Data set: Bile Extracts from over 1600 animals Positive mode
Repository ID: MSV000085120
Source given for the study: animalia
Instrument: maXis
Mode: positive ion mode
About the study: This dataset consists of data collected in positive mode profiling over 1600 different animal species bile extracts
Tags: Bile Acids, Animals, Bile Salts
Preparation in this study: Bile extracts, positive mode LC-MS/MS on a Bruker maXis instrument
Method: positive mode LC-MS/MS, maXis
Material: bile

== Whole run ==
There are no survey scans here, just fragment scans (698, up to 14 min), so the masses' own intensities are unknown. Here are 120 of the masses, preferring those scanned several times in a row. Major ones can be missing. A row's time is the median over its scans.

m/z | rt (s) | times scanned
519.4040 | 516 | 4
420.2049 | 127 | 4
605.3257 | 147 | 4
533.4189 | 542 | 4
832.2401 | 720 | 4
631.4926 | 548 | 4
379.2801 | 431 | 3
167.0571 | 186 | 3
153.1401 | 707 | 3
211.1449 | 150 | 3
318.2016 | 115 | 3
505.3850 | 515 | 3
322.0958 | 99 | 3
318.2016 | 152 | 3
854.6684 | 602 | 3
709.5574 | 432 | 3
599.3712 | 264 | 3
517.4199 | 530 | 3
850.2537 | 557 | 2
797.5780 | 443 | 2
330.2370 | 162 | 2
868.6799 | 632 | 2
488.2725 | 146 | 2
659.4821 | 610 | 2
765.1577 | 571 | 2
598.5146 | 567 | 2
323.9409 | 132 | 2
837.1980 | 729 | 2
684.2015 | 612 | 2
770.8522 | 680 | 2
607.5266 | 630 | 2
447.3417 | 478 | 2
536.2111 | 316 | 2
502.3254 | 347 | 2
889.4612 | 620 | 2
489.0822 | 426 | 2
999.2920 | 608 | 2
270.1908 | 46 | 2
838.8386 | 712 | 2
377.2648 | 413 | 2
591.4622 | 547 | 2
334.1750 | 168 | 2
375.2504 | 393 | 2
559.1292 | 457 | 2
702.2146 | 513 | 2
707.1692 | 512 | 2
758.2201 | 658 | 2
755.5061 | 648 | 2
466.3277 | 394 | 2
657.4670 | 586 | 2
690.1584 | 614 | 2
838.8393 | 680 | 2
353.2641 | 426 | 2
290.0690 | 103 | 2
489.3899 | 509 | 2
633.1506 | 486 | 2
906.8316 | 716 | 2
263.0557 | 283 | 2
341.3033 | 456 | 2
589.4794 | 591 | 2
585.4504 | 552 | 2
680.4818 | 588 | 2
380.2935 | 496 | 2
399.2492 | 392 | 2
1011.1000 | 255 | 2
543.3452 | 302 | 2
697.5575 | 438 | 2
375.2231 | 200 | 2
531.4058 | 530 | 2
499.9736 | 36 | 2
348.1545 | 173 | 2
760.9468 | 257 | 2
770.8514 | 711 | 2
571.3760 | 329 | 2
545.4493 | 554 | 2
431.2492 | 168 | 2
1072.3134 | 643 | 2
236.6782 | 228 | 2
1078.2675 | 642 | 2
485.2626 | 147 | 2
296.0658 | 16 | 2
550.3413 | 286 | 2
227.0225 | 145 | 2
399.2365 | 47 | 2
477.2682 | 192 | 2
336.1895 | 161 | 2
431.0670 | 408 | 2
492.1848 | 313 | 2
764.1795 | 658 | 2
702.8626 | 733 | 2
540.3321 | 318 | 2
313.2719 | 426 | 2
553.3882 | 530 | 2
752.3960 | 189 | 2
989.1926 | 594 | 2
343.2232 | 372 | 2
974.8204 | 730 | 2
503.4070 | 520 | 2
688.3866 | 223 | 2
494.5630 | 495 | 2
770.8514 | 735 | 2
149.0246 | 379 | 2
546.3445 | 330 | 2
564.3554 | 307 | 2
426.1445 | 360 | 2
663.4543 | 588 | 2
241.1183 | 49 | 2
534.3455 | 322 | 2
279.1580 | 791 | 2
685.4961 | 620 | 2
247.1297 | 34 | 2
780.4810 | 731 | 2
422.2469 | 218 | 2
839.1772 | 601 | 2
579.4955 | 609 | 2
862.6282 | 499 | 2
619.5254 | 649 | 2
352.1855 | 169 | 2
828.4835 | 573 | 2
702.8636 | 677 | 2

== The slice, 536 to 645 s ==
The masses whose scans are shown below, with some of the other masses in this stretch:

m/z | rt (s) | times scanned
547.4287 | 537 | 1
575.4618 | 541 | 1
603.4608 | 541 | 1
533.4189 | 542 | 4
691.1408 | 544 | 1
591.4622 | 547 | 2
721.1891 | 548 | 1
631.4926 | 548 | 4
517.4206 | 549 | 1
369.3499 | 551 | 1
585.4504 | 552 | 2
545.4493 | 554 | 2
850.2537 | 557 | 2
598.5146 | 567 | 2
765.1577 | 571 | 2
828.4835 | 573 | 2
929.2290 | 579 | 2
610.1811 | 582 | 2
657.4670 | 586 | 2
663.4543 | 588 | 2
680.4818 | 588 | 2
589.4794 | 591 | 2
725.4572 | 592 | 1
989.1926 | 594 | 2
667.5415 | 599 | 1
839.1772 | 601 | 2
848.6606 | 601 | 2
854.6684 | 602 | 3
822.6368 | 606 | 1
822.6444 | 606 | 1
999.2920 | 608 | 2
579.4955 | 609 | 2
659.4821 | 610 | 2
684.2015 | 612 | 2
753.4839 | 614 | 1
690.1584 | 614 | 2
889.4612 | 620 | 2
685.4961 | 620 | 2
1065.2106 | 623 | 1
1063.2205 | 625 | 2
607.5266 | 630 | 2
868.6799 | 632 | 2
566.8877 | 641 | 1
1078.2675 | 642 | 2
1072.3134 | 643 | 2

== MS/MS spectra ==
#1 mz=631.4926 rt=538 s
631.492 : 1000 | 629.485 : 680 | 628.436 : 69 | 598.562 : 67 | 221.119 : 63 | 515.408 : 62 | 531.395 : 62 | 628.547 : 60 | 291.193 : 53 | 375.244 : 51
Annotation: Ion formula probably C39H67O6+. This scan alone may not settle the call.

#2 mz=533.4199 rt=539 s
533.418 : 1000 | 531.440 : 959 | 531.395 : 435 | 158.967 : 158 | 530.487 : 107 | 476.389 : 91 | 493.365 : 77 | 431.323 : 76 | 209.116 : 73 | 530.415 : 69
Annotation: Ion formula probably C31H58NaO5+. This scan alone may not settle the call.

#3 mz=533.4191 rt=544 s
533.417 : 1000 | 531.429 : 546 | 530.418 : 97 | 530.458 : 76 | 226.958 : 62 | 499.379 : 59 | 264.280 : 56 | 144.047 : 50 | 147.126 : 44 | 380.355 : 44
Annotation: Ion formula probably C31H58NaO5+. This scan alone may not settle the call.

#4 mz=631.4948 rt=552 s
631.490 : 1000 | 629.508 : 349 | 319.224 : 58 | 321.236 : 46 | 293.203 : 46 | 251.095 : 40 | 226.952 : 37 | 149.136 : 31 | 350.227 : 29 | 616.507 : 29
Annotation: Ion formula probably C37H68NaO6+. This scan alone may not settle the call.

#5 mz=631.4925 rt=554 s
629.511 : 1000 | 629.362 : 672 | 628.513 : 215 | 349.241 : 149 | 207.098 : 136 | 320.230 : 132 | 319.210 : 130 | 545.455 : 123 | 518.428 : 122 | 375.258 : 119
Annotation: The ion is C37H68NaO6+. This scan alone may not settle the call.

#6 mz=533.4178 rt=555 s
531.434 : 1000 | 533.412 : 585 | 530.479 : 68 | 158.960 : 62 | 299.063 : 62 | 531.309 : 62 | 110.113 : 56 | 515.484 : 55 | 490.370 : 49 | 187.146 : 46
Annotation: Ion formula probably C31H58NaO5+. This scan alone may not settle the call. Much of the strong signal is not assigned to this ion.

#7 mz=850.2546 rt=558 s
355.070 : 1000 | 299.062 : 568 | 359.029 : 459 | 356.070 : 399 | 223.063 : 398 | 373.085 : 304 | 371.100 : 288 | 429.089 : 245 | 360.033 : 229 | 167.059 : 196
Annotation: Likely siloxane background ion.

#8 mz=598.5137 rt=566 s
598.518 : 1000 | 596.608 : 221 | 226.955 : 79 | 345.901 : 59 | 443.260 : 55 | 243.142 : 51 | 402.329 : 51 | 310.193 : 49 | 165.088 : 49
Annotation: Likely inorganic or metal-containing ion. This scan alone may not settle the call.

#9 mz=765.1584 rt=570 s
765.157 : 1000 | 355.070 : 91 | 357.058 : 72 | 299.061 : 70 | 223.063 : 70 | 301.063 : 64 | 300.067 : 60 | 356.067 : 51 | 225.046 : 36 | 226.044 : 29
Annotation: Likely siloxane background ion. This scan alone may not settle the call.

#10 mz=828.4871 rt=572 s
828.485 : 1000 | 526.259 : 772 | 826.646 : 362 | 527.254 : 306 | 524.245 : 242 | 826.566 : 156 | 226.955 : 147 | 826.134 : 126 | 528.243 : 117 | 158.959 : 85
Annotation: Ion formula probably C43H77KNNaO8P+. Another ion of the same compound would help confirm this.

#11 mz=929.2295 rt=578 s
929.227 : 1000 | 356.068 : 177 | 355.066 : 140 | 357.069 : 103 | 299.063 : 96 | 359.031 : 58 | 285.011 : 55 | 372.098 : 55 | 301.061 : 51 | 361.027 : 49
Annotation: Likely siloxane background ion.

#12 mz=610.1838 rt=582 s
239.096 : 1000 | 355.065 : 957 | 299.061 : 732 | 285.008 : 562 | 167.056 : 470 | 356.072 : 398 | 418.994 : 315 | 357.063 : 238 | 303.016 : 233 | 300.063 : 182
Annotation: Likely siloxane background ion. This scan alone may not settle the call.

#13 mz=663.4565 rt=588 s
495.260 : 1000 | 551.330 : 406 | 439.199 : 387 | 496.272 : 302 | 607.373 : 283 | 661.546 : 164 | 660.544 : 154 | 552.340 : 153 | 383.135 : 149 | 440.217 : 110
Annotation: Ion formula probably C42H64O4P+. Much of the strong signal is not assigned to this ion.

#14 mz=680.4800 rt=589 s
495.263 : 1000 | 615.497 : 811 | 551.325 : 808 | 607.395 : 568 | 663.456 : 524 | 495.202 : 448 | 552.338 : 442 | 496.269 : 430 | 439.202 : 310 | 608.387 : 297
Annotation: Ion formula probably C42H67NO4P+. Class: Organic phosphoric acids and derivatives. This scan alone may not settle the call.
Fragment ions:
439.202 = C26H32O4P+
495.263 = C30H40O4P+
551.325 = C34H48O4P+
607.395 = C38H56O4P+ (C4H11N lost)
608.387 = C37H55NO4P+ (C5H12 lost)
663.456 = C42H64O4P+ (NH3 lost)

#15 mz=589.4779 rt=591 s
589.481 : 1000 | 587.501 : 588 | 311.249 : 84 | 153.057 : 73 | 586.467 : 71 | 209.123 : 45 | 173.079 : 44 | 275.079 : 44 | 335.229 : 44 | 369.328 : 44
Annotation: The ion is C35H66NaO5+. This scan alone may not settle the call.

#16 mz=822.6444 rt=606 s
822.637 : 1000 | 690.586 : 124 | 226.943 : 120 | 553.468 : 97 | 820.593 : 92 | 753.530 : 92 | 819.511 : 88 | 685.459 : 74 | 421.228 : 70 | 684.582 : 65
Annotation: Ion formula probably C46H89NNaO9+. This scan alone may not settle the call.

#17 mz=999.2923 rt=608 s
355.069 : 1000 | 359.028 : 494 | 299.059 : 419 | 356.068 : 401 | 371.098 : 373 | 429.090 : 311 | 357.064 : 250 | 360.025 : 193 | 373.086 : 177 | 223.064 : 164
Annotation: Likely siloxane background ion.

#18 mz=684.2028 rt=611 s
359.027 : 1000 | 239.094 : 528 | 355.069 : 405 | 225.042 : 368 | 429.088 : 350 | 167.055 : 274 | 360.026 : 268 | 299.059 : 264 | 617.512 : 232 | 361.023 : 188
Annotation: Likely siloxane background ion.

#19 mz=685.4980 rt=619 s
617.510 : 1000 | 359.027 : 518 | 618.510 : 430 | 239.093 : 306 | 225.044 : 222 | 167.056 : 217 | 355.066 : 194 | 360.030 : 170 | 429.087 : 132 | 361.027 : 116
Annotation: Likely siloxane background ion. This scan alone may not settle the call.

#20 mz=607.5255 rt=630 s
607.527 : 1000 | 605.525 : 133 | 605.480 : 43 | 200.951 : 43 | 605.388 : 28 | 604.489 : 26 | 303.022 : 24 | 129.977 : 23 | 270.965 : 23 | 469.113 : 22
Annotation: Likely inorganic or metal-containing ion. This scan alone may not settle the call.

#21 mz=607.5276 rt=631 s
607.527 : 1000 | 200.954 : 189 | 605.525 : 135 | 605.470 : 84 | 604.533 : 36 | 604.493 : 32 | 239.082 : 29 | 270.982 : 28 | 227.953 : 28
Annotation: Likely inorganic or metal-containing ion. This scan alone may not settle the call.

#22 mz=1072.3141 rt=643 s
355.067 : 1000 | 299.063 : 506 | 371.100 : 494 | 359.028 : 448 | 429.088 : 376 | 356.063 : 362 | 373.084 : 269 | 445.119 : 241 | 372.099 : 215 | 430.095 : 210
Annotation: Likely siloxane background ion.

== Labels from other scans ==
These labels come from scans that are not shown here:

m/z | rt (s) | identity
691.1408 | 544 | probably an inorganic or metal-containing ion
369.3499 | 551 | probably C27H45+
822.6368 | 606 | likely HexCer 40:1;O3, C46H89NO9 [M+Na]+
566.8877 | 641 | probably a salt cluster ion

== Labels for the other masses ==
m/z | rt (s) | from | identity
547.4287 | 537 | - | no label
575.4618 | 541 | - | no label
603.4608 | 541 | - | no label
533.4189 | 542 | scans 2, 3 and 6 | tentatively C31H58NaO5+
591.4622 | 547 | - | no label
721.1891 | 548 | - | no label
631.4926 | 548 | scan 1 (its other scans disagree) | tentatively C39H67O6+
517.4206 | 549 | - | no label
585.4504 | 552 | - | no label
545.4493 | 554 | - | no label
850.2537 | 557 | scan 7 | probably a siloxane background ion
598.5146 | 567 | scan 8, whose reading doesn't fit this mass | no label
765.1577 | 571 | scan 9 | probably a siloxane background ion
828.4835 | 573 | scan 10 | tentatively C43H77KNNaO8P+
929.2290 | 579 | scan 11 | probably a siloxane background ion
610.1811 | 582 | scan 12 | probably a siloxane background ion
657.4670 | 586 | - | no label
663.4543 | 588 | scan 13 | tentatively C42H64O4P+ (the spectrum may be mixed)
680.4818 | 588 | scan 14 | tentatively C42H67NO4P+
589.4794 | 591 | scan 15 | probably C35H66NaO5+
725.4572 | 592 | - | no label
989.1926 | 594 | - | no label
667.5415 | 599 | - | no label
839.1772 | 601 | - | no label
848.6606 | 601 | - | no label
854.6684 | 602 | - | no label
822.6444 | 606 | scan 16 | tentatively C46H89NNaO9+
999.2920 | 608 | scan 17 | probably a siloxane background ion
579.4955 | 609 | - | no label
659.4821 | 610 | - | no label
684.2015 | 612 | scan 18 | probably a siloxane background ion
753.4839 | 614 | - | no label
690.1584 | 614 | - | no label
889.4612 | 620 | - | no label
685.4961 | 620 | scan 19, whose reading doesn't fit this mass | no label
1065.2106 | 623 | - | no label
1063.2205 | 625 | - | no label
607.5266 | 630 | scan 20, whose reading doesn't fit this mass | no label
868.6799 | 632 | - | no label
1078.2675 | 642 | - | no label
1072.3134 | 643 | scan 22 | probably a siloxane background ion